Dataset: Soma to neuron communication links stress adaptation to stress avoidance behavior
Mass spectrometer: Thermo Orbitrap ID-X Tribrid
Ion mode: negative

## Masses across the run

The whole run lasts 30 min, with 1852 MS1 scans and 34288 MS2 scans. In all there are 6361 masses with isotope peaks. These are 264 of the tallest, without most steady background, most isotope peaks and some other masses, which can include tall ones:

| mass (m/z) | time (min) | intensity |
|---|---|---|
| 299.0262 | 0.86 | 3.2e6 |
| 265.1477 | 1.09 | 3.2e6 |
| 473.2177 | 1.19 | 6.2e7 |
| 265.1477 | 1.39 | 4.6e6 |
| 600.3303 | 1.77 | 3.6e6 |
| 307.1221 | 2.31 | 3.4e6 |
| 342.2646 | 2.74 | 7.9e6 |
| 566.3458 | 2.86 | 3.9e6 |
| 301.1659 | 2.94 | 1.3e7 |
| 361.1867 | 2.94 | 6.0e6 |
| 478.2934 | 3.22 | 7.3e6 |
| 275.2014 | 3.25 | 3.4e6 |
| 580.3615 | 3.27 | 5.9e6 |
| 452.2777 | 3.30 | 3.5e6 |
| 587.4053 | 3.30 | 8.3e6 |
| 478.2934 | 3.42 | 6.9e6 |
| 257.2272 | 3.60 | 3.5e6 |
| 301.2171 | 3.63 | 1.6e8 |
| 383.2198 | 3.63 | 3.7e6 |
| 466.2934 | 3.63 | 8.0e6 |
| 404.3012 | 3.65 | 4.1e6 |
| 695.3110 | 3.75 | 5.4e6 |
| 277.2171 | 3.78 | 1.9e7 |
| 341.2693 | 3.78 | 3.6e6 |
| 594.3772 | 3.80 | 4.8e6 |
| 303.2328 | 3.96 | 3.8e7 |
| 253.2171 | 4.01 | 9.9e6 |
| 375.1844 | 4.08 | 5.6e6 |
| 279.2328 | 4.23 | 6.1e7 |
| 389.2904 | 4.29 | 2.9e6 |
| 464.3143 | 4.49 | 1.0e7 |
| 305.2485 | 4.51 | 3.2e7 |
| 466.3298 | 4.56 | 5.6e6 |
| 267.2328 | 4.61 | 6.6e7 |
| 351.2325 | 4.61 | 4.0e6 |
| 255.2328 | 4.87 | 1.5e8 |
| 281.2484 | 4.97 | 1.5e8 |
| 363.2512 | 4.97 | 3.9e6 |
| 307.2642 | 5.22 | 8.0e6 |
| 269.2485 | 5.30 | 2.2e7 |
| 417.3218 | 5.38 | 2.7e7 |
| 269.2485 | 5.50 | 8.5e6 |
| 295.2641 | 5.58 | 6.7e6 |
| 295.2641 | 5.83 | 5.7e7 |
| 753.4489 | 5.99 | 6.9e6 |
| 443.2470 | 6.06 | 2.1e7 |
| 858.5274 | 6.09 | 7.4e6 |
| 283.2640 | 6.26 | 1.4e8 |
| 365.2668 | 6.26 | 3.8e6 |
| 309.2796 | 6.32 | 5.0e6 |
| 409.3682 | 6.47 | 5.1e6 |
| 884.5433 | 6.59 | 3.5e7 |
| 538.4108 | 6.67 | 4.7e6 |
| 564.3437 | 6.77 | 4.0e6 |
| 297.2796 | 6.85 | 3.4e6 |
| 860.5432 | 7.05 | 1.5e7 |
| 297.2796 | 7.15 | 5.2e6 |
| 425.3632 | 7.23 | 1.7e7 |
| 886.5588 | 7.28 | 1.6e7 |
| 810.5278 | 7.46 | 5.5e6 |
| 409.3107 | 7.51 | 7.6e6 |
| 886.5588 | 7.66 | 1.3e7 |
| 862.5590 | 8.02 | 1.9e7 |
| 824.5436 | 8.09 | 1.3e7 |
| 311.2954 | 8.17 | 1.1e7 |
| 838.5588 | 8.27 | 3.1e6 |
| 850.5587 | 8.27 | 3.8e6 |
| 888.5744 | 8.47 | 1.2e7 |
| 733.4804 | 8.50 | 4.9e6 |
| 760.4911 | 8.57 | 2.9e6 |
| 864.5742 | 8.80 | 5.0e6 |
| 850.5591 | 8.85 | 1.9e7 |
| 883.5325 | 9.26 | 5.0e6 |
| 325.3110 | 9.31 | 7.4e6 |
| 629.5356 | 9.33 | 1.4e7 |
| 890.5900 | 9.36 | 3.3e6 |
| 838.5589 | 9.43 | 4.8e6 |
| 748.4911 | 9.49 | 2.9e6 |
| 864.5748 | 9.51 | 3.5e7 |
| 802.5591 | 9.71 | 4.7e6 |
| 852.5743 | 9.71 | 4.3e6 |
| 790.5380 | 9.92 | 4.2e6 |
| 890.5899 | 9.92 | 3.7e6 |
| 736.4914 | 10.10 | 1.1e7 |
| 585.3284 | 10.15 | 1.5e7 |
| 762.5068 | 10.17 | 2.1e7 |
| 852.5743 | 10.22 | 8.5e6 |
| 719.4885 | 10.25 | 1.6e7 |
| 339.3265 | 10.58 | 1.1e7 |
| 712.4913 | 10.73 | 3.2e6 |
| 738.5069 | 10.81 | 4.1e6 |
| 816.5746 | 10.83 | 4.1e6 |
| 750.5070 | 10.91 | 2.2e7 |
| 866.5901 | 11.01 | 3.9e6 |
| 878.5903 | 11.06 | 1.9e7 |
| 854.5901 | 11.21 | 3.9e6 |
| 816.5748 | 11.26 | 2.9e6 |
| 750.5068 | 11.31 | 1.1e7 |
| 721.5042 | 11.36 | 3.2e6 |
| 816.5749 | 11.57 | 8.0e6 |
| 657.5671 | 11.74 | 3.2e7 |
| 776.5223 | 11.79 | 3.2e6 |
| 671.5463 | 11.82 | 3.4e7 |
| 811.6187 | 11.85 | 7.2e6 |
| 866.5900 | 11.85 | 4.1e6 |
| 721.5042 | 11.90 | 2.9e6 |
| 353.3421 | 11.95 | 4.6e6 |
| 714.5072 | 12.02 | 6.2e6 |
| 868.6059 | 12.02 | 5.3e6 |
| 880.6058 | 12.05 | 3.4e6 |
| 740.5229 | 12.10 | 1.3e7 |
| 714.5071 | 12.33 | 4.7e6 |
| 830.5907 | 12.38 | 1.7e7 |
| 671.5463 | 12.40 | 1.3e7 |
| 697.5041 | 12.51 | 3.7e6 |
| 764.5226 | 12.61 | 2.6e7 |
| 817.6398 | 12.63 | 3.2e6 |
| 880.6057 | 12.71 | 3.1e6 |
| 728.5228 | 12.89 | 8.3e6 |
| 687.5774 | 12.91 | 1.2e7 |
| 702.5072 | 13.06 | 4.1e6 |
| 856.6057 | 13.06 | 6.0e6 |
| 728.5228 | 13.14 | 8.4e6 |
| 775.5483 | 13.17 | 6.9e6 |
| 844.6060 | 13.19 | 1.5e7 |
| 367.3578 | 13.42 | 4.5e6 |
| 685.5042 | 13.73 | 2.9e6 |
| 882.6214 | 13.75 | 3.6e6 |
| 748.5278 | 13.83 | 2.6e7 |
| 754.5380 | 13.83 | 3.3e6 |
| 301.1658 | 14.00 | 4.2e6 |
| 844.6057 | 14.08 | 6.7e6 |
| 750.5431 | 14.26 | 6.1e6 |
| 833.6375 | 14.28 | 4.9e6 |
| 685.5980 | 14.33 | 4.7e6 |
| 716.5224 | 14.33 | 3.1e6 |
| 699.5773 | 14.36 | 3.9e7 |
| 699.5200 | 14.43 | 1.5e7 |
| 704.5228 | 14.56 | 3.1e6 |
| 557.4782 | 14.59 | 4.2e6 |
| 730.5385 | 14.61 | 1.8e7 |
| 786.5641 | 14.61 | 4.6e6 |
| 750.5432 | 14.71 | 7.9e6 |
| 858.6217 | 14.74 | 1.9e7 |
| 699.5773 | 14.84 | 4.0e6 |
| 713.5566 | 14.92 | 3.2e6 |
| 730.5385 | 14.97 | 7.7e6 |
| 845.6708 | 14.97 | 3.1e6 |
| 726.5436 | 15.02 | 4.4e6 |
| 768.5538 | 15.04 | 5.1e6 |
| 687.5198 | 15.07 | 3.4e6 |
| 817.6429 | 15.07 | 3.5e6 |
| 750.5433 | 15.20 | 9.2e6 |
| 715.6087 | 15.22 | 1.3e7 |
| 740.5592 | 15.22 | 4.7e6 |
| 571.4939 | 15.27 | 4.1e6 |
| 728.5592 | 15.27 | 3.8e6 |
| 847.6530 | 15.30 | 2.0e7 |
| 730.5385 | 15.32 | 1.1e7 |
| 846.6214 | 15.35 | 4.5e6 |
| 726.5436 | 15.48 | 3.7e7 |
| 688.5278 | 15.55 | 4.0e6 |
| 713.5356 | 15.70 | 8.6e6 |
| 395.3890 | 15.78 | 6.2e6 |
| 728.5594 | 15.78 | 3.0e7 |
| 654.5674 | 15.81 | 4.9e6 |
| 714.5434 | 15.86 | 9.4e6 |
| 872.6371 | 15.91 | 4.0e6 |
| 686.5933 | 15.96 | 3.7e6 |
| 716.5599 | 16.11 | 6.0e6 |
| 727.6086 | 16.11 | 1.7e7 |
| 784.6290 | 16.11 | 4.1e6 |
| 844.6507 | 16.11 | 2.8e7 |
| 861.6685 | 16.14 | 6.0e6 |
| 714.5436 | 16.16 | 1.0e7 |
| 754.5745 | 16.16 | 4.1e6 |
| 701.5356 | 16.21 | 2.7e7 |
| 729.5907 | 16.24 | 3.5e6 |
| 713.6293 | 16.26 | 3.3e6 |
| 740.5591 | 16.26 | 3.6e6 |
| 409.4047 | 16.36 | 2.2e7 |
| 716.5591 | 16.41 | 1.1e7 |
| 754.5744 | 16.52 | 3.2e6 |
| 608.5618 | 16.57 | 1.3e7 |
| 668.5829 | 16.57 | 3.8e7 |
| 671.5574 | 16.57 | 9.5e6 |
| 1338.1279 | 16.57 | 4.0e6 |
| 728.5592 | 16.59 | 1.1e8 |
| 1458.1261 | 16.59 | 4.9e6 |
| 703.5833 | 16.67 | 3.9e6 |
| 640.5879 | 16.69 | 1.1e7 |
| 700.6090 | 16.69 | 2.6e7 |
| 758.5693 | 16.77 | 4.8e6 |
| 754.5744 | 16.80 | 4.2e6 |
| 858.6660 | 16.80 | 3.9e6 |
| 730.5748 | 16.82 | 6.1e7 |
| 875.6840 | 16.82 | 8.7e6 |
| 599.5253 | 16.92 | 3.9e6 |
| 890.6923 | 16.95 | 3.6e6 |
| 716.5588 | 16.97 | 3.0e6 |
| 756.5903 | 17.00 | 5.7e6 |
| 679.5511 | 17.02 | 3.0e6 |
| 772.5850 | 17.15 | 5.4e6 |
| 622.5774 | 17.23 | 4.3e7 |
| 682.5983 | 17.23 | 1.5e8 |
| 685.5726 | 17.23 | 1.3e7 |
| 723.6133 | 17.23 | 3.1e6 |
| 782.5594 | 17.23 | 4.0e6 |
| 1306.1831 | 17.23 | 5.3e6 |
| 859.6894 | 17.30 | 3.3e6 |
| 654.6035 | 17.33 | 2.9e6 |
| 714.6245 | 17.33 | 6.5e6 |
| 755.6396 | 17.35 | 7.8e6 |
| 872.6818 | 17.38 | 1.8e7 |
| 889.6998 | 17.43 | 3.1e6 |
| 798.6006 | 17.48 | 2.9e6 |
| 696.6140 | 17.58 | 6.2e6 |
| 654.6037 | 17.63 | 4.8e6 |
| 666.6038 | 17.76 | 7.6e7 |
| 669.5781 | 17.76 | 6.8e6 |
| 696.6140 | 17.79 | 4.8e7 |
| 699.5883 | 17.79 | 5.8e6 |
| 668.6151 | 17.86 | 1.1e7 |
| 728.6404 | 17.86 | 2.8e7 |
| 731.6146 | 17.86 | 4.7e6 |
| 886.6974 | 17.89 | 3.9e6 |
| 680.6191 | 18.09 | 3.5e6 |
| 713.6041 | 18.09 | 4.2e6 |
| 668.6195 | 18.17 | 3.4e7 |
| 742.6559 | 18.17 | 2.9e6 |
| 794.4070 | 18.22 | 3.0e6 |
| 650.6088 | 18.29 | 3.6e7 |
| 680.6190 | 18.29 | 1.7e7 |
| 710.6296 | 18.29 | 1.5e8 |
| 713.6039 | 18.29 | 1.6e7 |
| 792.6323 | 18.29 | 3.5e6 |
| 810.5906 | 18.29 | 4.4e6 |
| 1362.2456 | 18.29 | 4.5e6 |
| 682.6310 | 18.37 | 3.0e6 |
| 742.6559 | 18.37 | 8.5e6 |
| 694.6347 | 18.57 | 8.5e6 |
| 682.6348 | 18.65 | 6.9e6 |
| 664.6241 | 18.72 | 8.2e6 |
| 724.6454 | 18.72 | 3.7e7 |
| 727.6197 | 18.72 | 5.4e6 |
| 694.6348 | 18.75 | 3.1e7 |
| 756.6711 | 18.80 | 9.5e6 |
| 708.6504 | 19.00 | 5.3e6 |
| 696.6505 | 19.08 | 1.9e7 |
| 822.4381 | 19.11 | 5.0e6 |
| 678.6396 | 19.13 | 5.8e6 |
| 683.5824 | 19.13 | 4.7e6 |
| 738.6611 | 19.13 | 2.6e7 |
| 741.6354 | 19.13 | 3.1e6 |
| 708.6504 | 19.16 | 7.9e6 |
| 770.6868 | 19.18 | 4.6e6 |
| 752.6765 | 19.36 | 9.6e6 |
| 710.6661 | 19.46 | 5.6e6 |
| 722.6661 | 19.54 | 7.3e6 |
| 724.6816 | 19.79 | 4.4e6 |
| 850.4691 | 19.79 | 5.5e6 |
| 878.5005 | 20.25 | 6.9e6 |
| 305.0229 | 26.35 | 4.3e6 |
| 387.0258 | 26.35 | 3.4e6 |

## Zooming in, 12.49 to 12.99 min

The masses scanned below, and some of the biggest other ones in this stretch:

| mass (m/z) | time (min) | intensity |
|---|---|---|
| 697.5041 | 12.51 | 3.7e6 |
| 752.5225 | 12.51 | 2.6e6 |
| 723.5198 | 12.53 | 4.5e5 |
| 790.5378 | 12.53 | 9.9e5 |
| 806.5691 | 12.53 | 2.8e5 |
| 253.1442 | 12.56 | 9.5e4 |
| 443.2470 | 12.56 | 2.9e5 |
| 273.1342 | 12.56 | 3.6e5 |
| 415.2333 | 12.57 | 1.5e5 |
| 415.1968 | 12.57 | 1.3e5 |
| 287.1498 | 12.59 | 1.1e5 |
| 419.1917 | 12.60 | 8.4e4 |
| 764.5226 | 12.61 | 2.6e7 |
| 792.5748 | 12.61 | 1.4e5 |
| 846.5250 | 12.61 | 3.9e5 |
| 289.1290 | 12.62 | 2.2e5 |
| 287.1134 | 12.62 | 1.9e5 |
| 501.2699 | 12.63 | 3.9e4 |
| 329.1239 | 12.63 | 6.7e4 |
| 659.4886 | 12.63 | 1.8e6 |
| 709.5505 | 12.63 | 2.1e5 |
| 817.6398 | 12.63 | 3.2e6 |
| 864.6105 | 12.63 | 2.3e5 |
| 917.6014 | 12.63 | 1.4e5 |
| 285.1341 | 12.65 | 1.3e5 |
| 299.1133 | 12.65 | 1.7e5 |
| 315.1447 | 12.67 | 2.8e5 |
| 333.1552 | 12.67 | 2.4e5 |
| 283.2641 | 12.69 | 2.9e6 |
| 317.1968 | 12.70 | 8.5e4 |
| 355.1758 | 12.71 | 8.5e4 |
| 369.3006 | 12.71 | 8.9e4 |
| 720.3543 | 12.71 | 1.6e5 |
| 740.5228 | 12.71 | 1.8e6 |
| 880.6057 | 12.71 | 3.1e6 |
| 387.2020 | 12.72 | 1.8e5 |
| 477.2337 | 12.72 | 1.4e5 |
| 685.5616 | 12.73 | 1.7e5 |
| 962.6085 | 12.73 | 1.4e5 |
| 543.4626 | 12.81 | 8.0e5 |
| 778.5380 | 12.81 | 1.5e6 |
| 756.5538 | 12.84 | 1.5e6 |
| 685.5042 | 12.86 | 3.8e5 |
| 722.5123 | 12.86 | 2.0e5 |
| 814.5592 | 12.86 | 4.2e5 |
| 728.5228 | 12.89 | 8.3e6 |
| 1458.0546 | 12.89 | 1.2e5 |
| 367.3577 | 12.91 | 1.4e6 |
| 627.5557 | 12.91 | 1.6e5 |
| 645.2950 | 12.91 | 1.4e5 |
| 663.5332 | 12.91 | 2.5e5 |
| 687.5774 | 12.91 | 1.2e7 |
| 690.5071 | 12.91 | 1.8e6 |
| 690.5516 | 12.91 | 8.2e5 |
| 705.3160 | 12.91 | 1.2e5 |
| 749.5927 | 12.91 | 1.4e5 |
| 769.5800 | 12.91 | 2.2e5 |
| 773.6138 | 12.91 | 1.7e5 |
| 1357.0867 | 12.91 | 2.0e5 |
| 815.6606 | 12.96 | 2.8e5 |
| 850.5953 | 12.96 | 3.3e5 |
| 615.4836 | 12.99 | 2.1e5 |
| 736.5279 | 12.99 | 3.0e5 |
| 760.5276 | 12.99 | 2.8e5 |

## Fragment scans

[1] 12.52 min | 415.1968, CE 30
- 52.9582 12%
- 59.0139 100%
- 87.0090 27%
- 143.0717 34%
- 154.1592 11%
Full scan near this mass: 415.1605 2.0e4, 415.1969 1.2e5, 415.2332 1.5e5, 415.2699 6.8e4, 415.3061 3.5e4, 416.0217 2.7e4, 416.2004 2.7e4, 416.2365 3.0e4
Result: Tentative composition C20H31O9-. The spectrum may be mixed.
Annotated peaks: 59.0139 C2H3O2-; 87.0090 C3H3O3-; 143.0717 C7H11O3-

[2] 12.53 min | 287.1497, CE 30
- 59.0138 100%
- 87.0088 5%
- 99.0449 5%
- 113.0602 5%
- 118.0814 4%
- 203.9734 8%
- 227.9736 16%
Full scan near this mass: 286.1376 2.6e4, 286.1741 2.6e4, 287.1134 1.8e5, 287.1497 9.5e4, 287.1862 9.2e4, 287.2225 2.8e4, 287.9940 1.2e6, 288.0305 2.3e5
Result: Tentative composition C14H23O6-. The spectrum may be mixed.
Annotated peaks: 59.0138 C2H3O2-; 87.0088 C3H3O3-; 99.0449 C5H7O2-; 113.0602 C6H9O2-

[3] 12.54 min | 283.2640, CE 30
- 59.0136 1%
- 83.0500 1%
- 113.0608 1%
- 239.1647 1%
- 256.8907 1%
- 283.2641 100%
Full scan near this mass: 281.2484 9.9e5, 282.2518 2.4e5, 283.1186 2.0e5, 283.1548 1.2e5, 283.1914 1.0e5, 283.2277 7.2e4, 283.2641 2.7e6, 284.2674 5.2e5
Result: Tentative composition C18H35O2-. May be an in-source fragment.
Annotated peaks: 59.0136 C2H3O2-; 83.0500 C5H7O-; 113.0608 C6H9O2-; 283.2641 precursor

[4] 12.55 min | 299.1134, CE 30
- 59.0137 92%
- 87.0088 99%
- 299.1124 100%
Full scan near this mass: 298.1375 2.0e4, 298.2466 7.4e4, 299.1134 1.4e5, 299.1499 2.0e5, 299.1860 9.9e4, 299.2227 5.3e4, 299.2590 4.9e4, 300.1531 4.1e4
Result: Ion formula C14H19O7-; adduct and structure open. This scan alone may not settle the call. The spectrum may be mixed.
Annotated peaks: 59.0137 C2H3O2-; 87.0088 C3H3O3-; 299.1124 precursor

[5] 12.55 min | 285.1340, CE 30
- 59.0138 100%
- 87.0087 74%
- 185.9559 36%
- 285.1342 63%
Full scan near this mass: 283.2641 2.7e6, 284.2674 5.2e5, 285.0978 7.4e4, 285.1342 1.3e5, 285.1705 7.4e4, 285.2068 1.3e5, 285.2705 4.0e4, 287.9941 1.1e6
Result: Likely formula C14H22O6 ([M-H]-, ion C14H21O6-). The spectrum may be mixed.
Annotated peaks: 59.0138 C2H3O2-; 87.0087 C3H3O3-; 285.1342 precursor
Structure candidates for C14H22O6 [M-H]-, most likely first: 2-(3,7-dimethylocta-2,6-dienoxy)-3-hydroxybutanedioic acid, CC(C)=CCCC(C)=CCOC(C(=O)O)C(O)C(=O)O, p=18%; not listed, p=82%

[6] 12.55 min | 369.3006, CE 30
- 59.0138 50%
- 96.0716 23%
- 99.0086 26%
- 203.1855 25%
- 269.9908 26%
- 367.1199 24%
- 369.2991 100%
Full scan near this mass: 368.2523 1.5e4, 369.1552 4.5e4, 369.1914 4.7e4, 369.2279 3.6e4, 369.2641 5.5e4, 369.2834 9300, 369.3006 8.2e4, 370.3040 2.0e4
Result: Tentative composition C22H41O4-. The spectrum may be mixed.

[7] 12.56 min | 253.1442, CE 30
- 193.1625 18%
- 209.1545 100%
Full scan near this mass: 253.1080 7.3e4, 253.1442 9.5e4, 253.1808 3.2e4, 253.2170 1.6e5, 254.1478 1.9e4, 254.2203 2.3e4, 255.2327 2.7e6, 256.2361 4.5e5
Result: Likely formula C14H22O4 ([M-H]-, ion C14H21O4-). This scan alone may not settle the call. The spectrum may be mixed.
Annotated peaks: 209.1545 C13H21O2-
Structure candidates for C14H22O4 [M-H]-, most likely first: C=C1C(=O)OC(CCCCCCCC)C1C(=O)O, p=23%; 4-methyl-2-octyl-5-oxo-2H-furan-3-carboxylic acid, CCCCCCCCC1OC(=O)C(C)=C1C(=O)O, p=4%; not listed, p=73%

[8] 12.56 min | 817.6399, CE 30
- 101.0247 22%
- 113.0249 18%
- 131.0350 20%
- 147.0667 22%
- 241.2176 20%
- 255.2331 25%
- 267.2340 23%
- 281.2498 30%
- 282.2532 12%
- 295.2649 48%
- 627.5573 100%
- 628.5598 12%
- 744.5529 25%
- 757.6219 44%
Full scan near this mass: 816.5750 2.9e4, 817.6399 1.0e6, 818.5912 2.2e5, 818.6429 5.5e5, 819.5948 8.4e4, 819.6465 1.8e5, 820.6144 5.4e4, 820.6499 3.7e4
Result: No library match. Formula: undetermined.

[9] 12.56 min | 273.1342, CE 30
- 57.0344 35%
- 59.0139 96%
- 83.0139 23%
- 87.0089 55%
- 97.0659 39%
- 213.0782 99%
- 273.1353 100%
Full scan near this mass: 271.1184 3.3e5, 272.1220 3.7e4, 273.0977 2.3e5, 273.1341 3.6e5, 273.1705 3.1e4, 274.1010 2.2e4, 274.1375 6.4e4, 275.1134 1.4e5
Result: Ion formula C13H21O6-; adduct and structure open.
Annotated peaks: 57.0344 C3H5O-; 59.0139 C2H3O2-; 83.0139 C4H3O2-; 87.0089 C3H3O3-; 97.0659 C6H9O-; 273.1353 precursor

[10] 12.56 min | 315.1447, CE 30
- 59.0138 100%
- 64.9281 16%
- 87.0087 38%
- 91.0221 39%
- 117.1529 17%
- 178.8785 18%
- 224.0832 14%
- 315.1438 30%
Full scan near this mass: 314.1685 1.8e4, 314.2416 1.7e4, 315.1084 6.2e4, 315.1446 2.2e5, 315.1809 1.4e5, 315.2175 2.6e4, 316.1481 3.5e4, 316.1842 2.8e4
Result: Ion formula C15H23O7-; adduct and structure open. This scan alone may not settle the call. The spectrum may be mixed.
Annotated peaks: 59.0138 C2H3O2-; 87.0087 C3H3O3-; 224.0832 C15H12O2-•; 315.1438 precursor

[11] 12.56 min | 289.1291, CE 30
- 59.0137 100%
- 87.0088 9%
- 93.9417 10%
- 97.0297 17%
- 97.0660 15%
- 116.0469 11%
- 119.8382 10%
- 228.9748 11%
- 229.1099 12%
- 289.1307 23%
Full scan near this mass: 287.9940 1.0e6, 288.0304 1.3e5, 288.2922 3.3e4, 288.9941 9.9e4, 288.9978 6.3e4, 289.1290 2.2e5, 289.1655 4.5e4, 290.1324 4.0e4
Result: Tentative composition C13H21O7-. The spectrum may be mixed.
Annotated peaks: 59.0137 C2H3O2-; 87.0088 C3H3O3-; 97.0297 C5H5O2-; 97.0660 C6H9O-; 289.1307 precursor

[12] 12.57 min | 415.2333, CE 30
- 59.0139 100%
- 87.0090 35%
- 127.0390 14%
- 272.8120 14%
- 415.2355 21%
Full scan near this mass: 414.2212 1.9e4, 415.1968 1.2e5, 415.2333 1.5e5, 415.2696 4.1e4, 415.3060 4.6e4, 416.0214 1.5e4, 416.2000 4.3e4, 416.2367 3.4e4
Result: Tentative composition C21H35O8-. The spectrum may be mixed.
Annotated peaks: 59.0139 C2H3O2-; 87.0090 C3H3O3-; 415.2355 precursor

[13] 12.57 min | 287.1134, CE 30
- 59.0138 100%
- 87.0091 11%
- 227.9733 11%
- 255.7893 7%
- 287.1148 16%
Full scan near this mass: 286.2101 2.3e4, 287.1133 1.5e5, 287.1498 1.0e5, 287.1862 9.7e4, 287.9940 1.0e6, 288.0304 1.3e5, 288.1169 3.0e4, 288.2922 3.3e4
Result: Tentative composition C13H19O7-. The spectrum may be mixed.
Annotated peaks: 59.0138 C2H3O2-; 87.0091 C3H3O3-; 287.1148 precursor

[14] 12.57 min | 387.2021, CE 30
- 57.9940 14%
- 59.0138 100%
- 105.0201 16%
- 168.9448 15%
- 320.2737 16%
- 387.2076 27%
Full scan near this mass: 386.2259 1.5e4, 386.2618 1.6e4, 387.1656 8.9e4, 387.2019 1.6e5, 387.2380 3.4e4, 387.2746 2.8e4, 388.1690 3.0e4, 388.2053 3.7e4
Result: Tentative composition C19H31O8-.
Annotated peaks: 59.0138 C2H3O2-; 105.0201 C3H5O4-

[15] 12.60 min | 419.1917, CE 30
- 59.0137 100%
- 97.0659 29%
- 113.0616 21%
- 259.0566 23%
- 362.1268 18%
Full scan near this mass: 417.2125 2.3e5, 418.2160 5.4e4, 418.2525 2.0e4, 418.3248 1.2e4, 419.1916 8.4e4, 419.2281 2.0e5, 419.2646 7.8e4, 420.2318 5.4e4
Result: Tentative composition C19H31O10-. The spectrum may be mixed.
Annotated peaks: 59.0137 C2H3O2-; 97.0659 C6H9O-; 113.0616 C6H9O2-

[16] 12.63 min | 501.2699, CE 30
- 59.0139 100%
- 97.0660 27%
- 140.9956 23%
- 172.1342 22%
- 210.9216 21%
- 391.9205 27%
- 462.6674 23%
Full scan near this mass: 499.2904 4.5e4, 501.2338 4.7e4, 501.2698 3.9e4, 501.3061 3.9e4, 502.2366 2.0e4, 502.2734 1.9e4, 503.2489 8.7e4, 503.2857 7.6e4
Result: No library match. Formula: undetermined. The spectrum may be mixed.

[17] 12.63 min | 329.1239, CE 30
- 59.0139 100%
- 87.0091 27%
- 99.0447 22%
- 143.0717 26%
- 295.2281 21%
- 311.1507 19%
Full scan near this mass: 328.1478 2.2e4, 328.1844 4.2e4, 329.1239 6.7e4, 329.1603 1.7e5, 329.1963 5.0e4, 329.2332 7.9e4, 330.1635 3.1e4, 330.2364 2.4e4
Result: Tentative composition C15H21O8-. This scan alone may not settle the call. The spectrum may be mixed.
Annotated peaks: 59.0139 C2H3O2-; 87.0091 C3H3O3-; 99.0447 C5H7O2-; 143.0717 C7H11O3-

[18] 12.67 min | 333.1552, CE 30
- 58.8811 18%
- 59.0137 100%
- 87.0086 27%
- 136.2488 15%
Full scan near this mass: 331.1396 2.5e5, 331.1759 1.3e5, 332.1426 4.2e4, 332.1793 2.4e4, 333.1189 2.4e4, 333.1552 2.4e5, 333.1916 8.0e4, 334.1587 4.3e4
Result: Tentative composition C15H25O8-.
Annotated peaks: 59.0137 C2H3O2-; 87.0086 C3H3O3-

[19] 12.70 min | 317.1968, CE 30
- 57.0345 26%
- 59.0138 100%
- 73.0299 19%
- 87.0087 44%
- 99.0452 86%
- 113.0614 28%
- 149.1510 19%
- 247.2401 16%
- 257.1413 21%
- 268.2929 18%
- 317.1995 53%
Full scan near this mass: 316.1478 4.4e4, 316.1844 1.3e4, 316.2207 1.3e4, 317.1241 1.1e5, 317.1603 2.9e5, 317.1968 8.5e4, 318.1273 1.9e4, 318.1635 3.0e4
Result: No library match. Ranked ion formulas (unconfirmed): C16H29O6-, score 0.80. Assuming C16H29O6-: peaks explained: 113.0614 C6H9O2-, 99.0452 C5H7O2-, 87.0087 C3H3O3-, 73.0299 C3H5O2-, 59.0138 C2H3O2-, 57.0345 C3H5O-. The spectrum may be mixed.

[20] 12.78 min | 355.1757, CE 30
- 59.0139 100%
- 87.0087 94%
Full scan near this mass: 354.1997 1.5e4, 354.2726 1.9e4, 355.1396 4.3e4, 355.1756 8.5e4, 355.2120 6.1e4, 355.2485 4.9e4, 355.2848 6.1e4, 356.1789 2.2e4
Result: Tentative composition C18H27O7-. The spectrum may be mixed.
Annotated peaks: 59.0139 C2H3O2-; 87.0087 C3H3O3-

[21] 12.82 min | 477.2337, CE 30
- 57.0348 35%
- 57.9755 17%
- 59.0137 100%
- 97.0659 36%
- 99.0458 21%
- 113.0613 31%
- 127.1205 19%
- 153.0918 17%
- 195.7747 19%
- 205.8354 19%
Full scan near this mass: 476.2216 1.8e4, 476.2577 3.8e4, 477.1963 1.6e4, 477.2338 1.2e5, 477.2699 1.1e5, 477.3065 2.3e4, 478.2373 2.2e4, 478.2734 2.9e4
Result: Tentative composition C22H37O11-. The spectrum may be mixed.
Annotated peaks: 57.0348 C3H5O-; 59.0137 C2H3O2-; 97.0659 C6H9O-; 99.0458 C5H7O2-; 113.0613 C6H9O2-; 153.0918 C9H13O2-

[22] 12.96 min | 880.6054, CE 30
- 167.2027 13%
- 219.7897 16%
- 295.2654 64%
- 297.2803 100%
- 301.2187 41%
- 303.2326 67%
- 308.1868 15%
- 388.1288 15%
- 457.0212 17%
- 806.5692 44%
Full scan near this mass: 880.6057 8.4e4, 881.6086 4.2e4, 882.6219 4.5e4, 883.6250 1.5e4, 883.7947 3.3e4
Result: Fragments are those of a phosphatidylcholine. Mass fits PC 39:5, C47H84NO8P, as [M+CH3COO]-.
Annotated peaks: 297.2803 C19H37O2-; 303.2326 C20H31O2-; 308.1868 C17H26NO4-; 388.1288 C17H25O8P-•; 806.5692 C46H81NO8P-

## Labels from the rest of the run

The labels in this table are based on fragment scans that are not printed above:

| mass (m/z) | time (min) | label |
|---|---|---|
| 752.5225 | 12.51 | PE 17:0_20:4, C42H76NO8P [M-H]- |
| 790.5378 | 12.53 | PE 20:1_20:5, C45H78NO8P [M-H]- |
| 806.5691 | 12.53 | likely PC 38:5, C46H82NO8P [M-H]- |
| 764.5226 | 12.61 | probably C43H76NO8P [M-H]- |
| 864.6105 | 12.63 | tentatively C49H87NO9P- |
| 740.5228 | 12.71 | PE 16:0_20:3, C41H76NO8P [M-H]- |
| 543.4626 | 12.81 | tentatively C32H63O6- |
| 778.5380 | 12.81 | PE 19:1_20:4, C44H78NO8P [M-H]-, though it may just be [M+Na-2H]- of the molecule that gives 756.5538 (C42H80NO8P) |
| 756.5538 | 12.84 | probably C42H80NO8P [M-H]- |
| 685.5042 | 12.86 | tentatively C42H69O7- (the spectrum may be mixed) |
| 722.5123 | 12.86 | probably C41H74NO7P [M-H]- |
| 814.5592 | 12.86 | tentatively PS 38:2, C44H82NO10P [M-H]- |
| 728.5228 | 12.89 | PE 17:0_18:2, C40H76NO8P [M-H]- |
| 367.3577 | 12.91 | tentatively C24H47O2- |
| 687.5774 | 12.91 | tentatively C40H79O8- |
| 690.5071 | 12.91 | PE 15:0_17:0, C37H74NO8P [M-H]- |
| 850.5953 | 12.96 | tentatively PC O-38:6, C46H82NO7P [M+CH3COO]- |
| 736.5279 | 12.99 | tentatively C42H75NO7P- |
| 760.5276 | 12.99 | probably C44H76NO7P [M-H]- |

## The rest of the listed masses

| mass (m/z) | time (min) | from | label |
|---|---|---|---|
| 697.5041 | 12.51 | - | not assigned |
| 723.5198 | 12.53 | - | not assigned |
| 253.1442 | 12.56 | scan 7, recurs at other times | probably C14H22O4 [M-H]- (the spectrum may be mixed) (perhaps background, or a peak's tail) |
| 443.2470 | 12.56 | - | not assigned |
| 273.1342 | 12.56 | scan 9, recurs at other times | C13H21O6- (perhaps background, or a peak's tail) |
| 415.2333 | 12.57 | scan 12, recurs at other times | tentatively C21H35O8- (the spectrum may be mixed) (perhaps background, or a peak's tail) |
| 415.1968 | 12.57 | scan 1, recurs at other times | tentatively C20H31O9- (the spectrum may be mixed) (perhaps background, or a peak's tail) |
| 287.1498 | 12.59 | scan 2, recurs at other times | tentatively C14H23O6- (the spectrum may be mixed) (perhaps background, or a peak's tail) |
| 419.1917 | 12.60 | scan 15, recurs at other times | tentatively C19H31O10- (the spectrum may be mixed) (perhaps background, or a peak's tail) |
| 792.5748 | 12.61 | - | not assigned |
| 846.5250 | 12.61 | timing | probably [M-H+CH3COONa]- of the molecule that gives 764.5226 (C43H76NO8P) |
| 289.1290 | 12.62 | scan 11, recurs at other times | tentatively C13H21O7- (the spectrum may be mixed) (perhaps background, or a peak's tail) |
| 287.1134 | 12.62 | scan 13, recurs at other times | tentatively C13H19O7- (the spectrum may be mixed) (perhaps background, or a peak's tail) |
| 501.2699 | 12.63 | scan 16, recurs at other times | not assigned (perhaps background, or a peak's tail) |
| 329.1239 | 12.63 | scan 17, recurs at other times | tentatively C15H21O8- (the spectrum may be mixed) (perhaps background, or a peak's tail) |
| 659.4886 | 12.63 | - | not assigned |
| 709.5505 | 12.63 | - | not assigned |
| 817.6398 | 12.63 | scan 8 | not assigned |
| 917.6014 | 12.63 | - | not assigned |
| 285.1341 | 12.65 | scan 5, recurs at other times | probably C14H22O6 [M-H]- (the spectrum may be mixed) (perhaps background, or a peak's tail) |
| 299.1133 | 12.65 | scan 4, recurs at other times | probably C14H19O7- (the spectrum may be mixed) (perhaps background, or a peak's tail) |
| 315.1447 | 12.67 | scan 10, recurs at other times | probably C15H23O7- (the spectrum may be mixed) (perhaps background, or a peak's tail) |
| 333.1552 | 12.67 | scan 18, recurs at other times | tentatively C15H25O8- (perhaps background, or a peak's tail) |
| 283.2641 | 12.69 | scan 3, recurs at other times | tentatively C18H35O2- (perhaps background, or a peak's tail) |
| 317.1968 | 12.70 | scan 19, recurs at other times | not assigned (perhaps background, or a peak's tail) |
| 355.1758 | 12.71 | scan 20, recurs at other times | tentatively C18H27O7- (the spectrum may be mixed) (perhaps background, or a peak's tail) |
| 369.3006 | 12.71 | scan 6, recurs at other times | tentatively C22H41O4- (the spectrum may be mixed) (perhaps background, or a peak's tail) |
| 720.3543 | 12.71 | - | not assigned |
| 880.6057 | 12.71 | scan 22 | PC 39:5, C47H84NO8P [M+CH3COO]- |
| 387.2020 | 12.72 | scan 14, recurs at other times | tentatively C19H31O8- (perhaps background, or a peak's tail) |
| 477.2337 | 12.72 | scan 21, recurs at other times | tentatively C22H37O11- (the spectrum may be mixed) (perhaps background, or a peak's tail) |
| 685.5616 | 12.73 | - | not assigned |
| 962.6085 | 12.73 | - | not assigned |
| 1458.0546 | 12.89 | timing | probably [2M-H]- of the molecule that gives 728.5228 (PE 17:0_18:2) |
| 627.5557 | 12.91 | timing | probably [M-H]- of the molecule that gives 687.5774 (tentatively C38H76O6) |
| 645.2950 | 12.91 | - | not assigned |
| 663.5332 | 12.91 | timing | probably [M+Cl]- of the molecule that gives 687.5774 (tentatively C38H76O6) |
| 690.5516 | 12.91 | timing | probably [M+NO3]- of the molecule that gives 687.5774 (tentatively C38H76O6) |
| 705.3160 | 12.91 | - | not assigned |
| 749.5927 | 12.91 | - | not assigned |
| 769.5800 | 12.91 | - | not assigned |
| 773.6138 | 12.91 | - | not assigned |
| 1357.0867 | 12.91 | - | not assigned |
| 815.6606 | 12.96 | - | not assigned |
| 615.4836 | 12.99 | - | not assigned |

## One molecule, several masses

- At 12.61 min, 2 masses probably come from one molecule, C43H76NO8P: 764.5226 [M-H]- and 846.5250 [M-H+CH3COONa]-.
- At 12.89 min, 2 masses probably come from one molecule, PE 17:0_18:2 (C40H76NO8P): 728.5228 [M-H]- and 1458.0546 [2M-H]-.
- At 12.91 min, 4 masses probably come from one molecule, C38H76O6: 687.5774 [M+CH3COO]-, 627.5557 [M-H]-, 663.5332 [M+Cl]- and 690.5516 [M+NO3]-.